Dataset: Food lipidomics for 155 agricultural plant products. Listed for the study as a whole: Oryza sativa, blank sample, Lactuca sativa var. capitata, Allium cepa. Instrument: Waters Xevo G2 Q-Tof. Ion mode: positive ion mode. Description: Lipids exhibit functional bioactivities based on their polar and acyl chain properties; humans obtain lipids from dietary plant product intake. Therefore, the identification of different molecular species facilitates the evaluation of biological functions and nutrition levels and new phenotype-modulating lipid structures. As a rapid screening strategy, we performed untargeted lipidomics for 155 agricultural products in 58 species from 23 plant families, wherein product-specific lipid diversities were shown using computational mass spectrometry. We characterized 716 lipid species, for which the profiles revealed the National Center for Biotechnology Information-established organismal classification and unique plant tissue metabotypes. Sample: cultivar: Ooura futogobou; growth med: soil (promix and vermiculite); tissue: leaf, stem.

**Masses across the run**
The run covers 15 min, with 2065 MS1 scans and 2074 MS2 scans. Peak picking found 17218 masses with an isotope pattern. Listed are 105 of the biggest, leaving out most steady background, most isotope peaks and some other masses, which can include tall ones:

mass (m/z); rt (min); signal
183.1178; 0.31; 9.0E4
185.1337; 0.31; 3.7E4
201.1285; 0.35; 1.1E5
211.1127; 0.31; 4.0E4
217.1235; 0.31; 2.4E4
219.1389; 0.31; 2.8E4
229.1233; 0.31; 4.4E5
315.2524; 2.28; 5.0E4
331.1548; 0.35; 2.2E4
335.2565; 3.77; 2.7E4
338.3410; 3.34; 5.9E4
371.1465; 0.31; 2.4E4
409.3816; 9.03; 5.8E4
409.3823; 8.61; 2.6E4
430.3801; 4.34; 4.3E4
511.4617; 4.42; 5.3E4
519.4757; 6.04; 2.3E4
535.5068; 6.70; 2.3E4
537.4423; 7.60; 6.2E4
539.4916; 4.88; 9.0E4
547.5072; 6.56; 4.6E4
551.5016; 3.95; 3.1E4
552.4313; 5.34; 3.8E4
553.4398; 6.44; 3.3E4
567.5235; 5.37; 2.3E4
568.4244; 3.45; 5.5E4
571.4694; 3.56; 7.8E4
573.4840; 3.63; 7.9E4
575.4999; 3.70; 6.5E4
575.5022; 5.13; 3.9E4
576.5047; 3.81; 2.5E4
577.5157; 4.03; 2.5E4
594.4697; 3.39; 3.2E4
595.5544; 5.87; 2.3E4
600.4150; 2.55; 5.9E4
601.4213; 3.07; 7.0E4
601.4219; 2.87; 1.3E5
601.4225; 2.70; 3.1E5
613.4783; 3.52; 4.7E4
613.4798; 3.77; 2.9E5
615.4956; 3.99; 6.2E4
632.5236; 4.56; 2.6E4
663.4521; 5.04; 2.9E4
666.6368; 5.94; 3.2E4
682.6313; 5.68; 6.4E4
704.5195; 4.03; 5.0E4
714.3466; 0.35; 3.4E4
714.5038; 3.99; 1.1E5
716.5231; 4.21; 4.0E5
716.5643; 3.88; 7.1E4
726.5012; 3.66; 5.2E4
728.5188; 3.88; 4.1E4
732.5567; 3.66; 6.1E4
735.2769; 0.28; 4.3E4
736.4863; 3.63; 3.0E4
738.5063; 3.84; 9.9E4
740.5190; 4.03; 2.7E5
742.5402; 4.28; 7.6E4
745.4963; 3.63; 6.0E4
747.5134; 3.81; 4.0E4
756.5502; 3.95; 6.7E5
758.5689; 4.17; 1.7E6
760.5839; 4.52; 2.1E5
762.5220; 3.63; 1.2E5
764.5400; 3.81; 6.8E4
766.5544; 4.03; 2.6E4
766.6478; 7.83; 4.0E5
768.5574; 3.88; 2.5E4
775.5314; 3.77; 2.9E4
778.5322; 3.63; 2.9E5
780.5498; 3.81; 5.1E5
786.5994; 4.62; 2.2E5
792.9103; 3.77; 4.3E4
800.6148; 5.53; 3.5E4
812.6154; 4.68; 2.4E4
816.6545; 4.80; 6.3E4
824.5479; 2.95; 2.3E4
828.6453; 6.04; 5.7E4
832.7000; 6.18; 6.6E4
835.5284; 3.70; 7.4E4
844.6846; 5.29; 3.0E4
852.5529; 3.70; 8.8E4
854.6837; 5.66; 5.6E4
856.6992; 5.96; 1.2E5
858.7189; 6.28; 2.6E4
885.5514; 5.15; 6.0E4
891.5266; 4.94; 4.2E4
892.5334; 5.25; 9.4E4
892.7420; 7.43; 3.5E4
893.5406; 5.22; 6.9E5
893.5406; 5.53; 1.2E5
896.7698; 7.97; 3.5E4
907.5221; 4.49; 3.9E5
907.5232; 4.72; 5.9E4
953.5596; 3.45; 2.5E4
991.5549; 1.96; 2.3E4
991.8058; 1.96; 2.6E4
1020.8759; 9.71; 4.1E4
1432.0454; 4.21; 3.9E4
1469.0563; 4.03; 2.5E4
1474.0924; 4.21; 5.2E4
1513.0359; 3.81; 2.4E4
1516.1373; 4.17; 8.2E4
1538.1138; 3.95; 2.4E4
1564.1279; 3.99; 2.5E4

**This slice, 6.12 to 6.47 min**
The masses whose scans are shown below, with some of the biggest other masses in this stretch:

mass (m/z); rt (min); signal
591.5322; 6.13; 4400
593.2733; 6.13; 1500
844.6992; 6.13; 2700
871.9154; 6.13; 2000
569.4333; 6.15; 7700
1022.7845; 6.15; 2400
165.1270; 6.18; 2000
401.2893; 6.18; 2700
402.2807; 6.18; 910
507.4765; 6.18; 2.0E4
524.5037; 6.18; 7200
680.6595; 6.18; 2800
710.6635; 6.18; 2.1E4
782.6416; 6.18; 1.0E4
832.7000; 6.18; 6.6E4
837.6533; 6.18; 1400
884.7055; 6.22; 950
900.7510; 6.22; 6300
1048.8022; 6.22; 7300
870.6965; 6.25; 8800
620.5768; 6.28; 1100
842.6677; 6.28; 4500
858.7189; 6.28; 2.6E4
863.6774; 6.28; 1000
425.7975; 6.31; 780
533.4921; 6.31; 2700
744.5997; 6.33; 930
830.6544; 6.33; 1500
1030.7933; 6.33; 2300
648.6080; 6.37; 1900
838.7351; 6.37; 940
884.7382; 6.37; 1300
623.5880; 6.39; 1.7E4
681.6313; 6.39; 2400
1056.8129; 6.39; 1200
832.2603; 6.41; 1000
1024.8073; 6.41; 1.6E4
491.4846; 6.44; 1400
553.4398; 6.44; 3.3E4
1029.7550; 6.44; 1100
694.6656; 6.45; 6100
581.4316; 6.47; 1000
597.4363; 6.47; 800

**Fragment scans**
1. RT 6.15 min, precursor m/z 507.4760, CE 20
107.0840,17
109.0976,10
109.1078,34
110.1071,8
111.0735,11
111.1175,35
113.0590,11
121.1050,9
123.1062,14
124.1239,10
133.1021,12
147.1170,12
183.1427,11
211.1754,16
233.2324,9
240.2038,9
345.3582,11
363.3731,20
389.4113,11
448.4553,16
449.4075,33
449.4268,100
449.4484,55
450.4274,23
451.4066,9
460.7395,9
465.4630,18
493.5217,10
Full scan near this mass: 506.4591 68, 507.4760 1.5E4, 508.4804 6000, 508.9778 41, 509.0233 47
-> By mass alone: 147.1170 C11H15+, 133.1021 C10H13+, 111.1175 C8H15+.

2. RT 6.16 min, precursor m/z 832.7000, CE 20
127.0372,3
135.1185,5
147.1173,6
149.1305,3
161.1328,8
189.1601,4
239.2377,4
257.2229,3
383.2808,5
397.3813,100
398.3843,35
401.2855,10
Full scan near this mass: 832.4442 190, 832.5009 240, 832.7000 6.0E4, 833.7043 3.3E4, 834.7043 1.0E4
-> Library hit: Sitoindoside I; C51H90O7; [M+NH4]+; OC1C(COC(=O)CCCCCCCCCCCCCCC)OC(OC2CCC3(C)C(=CCC4C3CCC3(C)C(C(C)CCC(CC)C(C)C)CCC43)C2)C(O)C1O. Chain isomers are possible.
Fragment ions:
  147.1173 = C11H15+
  161.1328 = C12H17+
  239.2377 = C16H31O+
  383.2808 = C22H39O5+
  397.3813 = C29H49+
  401.2855 = C29H37O+

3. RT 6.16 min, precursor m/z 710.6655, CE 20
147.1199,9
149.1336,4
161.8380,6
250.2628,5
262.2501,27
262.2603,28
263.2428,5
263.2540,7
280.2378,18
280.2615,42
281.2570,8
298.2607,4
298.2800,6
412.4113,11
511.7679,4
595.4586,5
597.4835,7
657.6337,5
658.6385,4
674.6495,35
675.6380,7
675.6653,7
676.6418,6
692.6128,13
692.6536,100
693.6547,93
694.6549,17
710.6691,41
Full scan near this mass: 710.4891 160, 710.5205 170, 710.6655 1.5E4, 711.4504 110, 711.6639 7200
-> Ion formula probably C44H88NO5+. A better scan would help confirm this.

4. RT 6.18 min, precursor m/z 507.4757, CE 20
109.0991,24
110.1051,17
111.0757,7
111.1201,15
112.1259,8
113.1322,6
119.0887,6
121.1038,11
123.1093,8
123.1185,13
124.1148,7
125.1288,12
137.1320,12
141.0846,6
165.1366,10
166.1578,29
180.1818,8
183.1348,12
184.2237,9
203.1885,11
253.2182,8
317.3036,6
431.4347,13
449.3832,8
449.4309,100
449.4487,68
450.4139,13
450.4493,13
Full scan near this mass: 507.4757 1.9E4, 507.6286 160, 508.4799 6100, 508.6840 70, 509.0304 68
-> By mass alone: 137.1320 C10H17+, 113.1322 C8H17+.

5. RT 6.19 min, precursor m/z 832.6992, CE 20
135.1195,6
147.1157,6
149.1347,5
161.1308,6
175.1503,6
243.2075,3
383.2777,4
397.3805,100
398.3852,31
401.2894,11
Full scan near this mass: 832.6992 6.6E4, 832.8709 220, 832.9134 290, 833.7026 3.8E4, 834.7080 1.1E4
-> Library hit: Sitoindoside I; C51H90O7; [M+NH4]+; CCCCCCCCCCCCCCCC(=O)OCC1OC(OC2CCC3(C)C(=CCC4C3CCC3(C)C(C(C)CCC(CC)C(C)C)CCC43)C2)C(O)C(O)C1O. Branching and double-bond position are not determined by this spectrum.
Fragment ions:
  383.2777 = C22H39O5+
  397.3805 = C29H49+
  401.2894 = C22H41O6+

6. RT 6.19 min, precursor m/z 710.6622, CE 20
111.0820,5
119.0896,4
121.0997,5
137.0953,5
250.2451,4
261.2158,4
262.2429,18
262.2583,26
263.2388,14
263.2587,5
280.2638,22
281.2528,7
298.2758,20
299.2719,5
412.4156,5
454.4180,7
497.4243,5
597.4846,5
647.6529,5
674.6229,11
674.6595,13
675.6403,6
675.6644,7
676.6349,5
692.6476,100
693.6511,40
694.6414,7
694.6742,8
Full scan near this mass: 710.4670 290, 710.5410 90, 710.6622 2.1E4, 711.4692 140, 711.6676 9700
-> Ion formula probably C44H88NO5+. A better scan would help confirm this.

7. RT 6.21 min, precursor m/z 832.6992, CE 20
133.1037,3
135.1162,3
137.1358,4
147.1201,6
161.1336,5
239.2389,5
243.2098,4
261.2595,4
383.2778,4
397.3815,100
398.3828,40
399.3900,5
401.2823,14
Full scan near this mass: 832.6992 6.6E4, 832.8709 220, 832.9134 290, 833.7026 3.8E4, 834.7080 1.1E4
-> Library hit: Sitoindoside I; C51H90O7; [M+NH4]+; CCCCCCCCCCCCCCCC(=O)OCC1OC(OC2CCC3(C)C(=CCC4C3CCC3(C)C(C(C)CCC(CC)C(C)C)CCC43)C2)C(O)C(O)C1O. Branching and double-bond position are not determined by this spectrum.
Fragment ions:
  135.1162 = C10H15+
  161.1336 = C12H17+
  243.2098 = C18H27+
  261.2595 = C19H33+
  383.2778 = C22H39O5+
  397.3815 = C29H49+

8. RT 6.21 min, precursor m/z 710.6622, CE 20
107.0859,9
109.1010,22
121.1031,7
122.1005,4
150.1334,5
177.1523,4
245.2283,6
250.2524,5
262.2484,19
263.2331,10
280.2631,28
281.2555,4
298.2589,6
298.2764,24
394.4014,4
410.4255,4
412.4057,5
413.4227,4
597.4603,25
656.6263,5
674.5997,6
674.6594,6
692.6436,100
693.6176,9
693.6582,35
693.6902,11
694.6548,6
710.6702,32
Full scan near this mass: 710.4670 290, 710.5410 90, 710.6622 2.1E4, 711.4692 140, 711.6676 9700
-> Ion formula probably C44H88NO5+. A better scan would help confirm this.

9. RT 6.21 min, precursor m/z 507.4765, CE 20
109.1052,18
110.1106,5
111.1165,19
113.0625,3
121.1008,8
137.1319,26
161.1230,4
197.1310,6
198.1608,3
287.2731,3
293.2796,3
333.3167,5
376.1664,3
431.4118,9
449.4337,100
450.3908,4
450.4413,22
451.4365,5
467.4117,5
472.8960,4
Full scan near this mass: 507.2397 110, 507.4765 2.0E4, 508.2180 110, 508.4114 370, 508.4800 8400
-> Tentative formulas, best first: C33H63O3+, score 0.77. If right, neutral C33H62O3, [M+H]+. If C33H63O3+: peaks explained: 449.4337 C30H57O2+, 333.3167 C23H41O+, 137.1319 C10H17+, 121.1008 C9H13+, 111.1165 C8H15+.

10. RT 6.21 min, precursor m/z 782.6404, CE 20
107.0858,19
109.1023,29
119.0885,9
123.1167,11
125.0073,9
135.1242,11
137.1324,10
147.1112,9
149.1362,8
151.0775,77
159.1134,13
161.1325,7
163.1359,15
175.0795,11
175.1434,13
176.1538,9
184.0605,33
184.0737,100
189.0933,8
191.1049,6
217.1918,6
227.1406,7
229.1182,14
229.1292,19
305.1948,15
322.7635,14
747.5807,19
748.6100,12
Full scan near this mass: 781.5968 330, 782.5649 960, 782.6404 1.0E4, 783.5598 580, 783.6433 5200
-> By mass alone: 161.1325 C12H17+, 137.1324 C10H17+, 123.1167 C9H15+, 109.1023 C8H13+, 107.0858 C8H11+.

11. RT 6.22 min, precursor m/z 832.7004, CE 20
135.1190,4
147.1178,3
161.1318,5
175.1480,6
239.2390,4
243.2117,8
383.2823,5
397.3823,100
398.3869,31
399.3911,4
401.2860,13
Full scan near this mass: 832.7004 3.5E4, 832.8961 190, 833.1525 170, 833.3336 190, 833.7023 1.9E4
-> [M+NH4]+, C51H90O7, CCCCCCCCCCCCCCCC(=O)OCC1OC(OC2CCC3(C)C(=CCC4C3CCC3(C)C(C(C)CCC(CC)C(C)C)CCC43)C2)C(O)C(O)C1O, Sitoindoside I [level 2] Branching and double-bond position are not determined by this spectrum.
Fragment ions:
  147.1178 = C11H15+
  161.1318 = C12H17+
  175.1480 = C13H19+
  243.2117 = C18H27+
  397.3823 = C29H49+
  401.2860 = C29H37O+

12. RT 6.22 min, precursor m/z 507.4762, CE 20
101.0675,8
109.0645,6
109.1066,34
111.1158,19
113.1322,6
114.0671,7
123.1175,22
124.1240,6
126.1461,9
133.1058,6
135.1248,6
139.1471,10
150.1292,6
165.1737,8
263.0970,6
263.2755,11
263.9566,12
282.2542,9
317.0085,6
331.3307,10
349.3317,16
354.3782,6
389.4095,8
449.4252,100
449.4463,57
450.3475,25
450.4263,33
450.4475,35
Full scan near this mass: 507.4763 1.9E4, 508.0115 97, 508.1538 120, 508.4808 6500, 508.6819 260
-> By mass alone: 139.1471 C10H19+, 123.1175 C9H15+, 113.1322 C8H17+, 111.1158 C8H15+.

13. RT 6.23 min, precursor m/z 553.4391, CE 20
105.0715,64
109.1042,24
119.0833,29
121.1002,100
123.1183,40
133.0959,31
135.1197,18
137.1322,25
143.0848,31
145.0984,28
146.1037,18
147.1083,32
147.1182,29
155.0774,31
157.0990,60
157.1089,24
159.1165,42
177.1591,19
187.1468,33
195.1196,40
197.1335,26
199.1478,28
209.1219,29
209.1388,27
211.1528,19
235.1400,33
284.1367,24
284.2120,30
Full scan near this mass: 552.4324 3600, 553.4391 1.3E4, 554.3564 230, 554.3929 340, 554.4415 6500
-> Ion formula probably C40H57O+. Much of the strong signal is not assigned to this ion.

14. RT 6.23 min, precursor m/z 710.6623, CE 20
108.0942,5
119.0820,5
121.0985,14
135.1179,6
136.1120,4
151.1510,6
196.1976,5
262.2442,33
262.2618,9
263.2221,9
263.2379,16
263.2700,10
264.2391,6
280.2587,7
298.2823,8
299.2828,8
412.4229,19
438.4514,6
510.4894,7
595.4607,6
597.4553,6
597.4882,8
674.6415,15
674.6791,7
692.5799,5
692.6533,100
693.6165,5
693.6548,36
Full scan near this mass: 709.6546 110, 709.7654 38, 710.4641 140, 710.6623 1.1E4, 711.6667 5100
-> Tentatively the lipid Cer 44:1;O4 (C44H87NO5, [M+H]+). Confidence 0.58.
Fragment ions:
  135.1179 = C10H15+
  136.1120 = C9H14N+
  263.2221 = C14H31O4+
  263.2379 = C18H31O+
  510.4894 = C32H64NO3+
  674.6415 = C44H84NO3+ (2 H2O lost)
  692.6533 = C44H86NO4+ (H2O lost)

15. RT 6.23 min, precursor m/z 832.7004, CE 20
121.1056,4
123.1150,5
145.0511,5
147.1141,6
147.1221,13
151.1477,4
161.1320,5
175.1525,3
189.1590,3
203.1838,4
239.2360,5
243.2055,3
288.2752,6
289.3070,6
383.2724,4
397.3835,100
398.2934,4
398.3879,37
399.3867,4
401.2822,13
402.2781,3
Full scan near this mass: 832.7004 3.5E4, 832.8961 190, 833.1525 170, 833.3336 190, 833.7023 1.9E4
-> Likely Sitoindoside I, CCCCCCCCCCCCCCCC(=O)OCC1OC(OC2CCC3(C)C(=CCC4C3CCC3(C)C(C(C)CCC(CC)C(C)C)CCC43)C2)C(O)C(O)C1O or a close isomer (C51H90O7, [M+NH4]+). Confidence 0.75. Likely class: Steroids and steroid derivatives.
Chance of each structure for C51H90O7 [M+NH4]+:
  Sitoindoside I, CCCCCCCCCCCCCCCC(=O)OCC1OC(OC2CCC3(C)C(=CCC4C3CCC3(C)C(C(C)CCC(CC)C(C)C)CCC43)C2)C(O)C(O)C1O: 0.42
  CCCCCCCCCCCCCCCC(=O)OCC1OC(O)C(O)C(OC2CCC3(C)C(=CCC4C3CCC3(C)C(C(C)CCC(CC)C(C)C)CCC43)C2)C1O: 0.09
  none of these: 0.49
Fragment ions:
  161.1320 = C12H17+
  239.2360 = C16H31O+
  383.2724 = C29H35+
  397.3835 = C29H49+
  401.2822 = C29H37O+

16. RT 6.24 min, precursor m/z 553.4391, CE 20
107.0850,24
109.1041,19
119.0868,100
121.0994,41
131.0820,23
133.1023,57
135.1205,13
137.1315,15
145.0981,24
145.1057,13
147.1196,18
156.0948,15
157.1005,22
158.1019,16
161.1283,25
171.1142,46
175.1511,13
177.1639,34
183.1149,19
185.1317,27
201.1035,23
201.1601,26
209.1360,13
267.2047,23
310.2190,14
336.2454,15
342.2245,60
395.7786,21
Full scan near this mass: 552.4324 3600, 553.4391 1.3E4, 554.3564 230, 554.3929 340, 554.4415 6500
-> Ion formula probably C40H57O+. Much of the strong signal is not assigned to this ion.

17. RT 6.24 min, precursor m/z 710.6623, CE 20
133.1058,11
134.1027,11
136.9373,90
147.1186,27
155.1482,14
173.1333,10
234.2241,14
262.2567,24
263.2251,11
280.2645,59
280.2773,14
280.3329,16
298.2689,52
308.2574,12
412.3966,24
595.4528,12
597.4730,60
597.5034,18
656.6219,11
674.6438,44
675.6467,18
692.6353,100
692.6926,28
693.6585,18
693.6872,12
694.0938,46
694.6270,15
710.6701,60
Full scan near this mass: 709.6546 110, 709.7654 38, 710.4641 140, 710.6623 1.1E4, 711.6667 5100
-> Tentatively the lipid Cer 44:1;O4 (C44H87NO5, [M+H]+).

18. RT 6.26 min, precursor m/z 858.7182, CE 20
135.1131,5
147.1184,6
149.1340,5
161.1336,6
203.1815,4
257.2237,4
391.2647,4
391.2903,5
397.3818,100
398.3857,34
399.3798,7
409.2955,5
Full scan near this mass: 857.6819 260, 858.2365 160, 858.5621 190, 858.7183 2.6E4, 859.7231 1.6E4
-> [M+NH4]+ of C53H92O7; a weak lead is Sitoindoside II, CCCCCCCCC=CCCCCCCCC(=O)OCC1OC(OC2CCC3(C)C(=CCC4C3CCC3(C)C(C(C)CCC(CC)C(C)C)CCC43)C2)C(O)C(O)C1O or something close to it. A better scan would help confirm this. Confidence 0.69.
Chance of each structure for C53H92O7 [M+NH4]+:
  Sitoindoside II, CCCCCCCCC=CCCCCCCCC(=O)OCC1OC(OC2CCC3(C)C(=CCC4C3CCC3(C)C(C(C)CCC(CC)C(C)C)CCC43)C2)C(O)C(O)C1O: 0.35
  CCCCCCCCCC=CCCCCCCCC(=O)OCC1OC(OC2CCC3(C)C(=CCC4C3CCC3(C)C(C(C)CCC(C)C(C)C)CCC43)C2)C(O)C(O)C1O: 0.04
  CCCCCCCCCCCCCCCCCCC(=O)OCC1OC(OC2CCC3(C)C(=CCC4C3CCC3(C)C(C(C)C=CC(C)C(C)C)CCC43)C2)C(O)C(O)C1O: 0.04
  C=C(C)C(CC)CCC(C)C1CCC2C3CC=C4CC(OC5OC(COC(=O)CCCCCCCCCCCCCCCCC)C(O)C(O)C5O)CCC4(C)C3CCC12C: 0.03
  none of these: 0.54
Fragment ions:
  397.3818 = C29H49+
  409.2955 = C24H41O5+

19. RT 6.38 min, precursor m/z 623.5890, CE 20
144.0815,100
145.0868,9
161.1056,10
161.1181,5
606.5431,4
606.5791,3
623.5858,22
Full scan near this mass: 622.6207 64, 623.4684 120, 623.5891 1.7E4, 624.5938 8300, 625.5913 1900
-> By mass alone: 144.0815 C10H10N+. Tentative formulas, best first: C42H75N2O+, score 0.12.

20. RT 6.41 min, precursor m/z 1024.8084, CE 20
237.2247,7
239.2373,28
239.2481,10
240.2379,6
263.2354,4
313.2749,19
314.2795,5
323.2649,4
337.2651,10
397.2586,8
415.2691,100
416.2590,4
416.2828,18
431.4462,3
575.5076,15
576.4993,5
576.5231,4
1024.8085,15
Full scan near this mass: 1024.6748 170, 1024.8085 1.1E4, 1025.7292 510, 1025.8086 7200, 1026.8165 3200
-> C59H110NO12+; most likely C59H106O12 as [M+NH4]+. No structure assigned. Confidence 0.91.
Chance of each structure for C59H106O12 [M+NH4]+:
  CCCCCC=CCC=CCCCCCCCC(=O)OCC(COC1OC(C(=O)O)C(O)C(O)C1OC(=O)CCCCCCCCCCCCCCC)OC(=O)CCCCCCCCCCCCCCC: 0.50
  CCCCCC=CCC=CCCCCCCCC(=O)OC(COC(=O)CCCCCCCCCCCCCCC)COC1OC(C(=O)O)C(O)C(O)C1OC(=O)CCCCCCCCCCCCCCC (in silico): 0.03
  none of these: 0.47
Fragment ions:
  239.2373 = C16H31O+
  263.2354 = C18H31O+
  313.2749 = C19H37O3+
  397.2586 = C22H37O6+
  415.2691 = C22H39O7+
  576.4993 = C36H66NO4+
  1024.8085 = C59H110NO12+ precursor

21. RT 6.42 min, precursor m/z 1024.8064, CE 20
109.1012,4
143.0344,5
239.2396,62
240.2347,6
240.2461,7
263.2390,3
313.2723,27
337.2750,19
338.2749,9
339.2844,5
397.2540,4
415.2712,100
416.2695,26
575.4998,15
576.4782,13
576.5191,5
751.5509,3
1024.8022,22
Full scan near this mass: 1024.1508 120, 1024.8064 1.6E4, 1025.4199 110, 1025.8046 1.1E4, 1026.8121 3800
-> Ion formula C59H110NO12+; adduct and structure open. Confidence 0.95.
Fragment ions:
  109.1012 = C8H13+
  143.0344 = C6H7O4+
  313.2723 = C19H37O3+
  337.2750 = C21H37O3+
  397.2540 = C29H33O+
  416.2695 = C29H36O2+•
  575.4998 = C37H67O4+
  576.4782 = C36H64O5+•
  576.5191 = C33H70NO6+
  1024.8022 = C59H110NO12+ precursor

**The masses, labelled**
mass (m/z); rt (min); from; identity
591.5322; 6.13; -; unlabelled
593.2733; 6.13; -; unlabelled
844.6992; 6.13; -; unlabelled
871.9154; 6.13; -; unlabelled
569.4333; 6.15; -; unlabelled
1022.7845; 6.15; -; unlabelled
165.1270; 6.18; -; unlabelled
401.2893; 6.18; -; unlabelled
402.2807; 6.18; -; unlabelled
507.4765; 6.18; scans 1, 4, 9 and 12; unlabelled
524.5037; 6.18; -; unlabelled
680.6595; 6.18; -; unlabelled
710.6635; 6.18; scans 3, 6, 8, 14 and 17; tentatively Cer 44:1;O4, C44H87NO5 [M+H]+
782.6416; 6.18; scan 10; unlabelled
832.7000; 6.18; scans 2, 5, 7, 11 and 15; putatively Sitoindoside I or an isomer, C51H90O7 [M+NH4]+
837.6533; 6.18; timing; probably [M+Na]+ of the molecule that gives 832.7000 (putatively Sitoindoside I or an isomer)
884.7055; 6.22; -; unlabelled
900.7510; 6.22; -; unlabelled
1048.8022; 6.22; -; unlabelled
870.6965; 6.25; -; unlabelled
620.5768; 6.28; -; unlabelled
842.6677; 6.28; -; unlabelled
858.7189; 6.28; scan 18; tentatively Sitoindoside II or an isomer, C53H92O7 [M+NH4]+
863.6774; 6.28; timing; probably [M+Na]+ of the molecule that gives 858.7189 (tentatively Sitoindoside II or an isomer)
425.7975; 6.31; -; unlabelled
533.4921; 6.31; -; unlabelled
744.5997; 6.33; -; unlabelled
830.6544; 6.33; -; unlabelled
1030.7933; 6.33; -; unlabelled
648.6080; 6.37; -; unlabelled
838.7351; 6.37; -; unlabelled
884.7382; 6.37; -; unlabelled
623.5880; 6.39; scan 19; unlabelled
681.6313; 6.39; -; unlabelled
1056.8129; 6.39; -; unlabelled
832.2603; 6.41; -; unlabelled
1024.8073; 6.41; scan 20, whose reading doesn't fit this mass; unlabelled
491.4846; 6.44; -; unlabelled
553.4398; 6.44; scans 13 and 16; tentatively C40H57O+ (the spectrum may be mixed)
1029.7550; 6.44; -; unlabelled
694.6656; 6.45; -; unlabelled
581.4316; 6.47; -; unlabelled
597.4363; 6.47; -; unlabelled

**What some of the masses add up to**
- At 6.18 min, 2 masses probably come from one molecule, putatively Sitoindoside I or an isomer (C51H90O7): 832.7000 [M+NH4]+ and 837.6533 [M+Na]+.
- At 6.28 min, 2 masses probably come from one molecule, tentatively Sitoindoside II or an isomer (C53H92O7): 858.7189 [M+NH4]+ and 863.6774 [M+Na]+.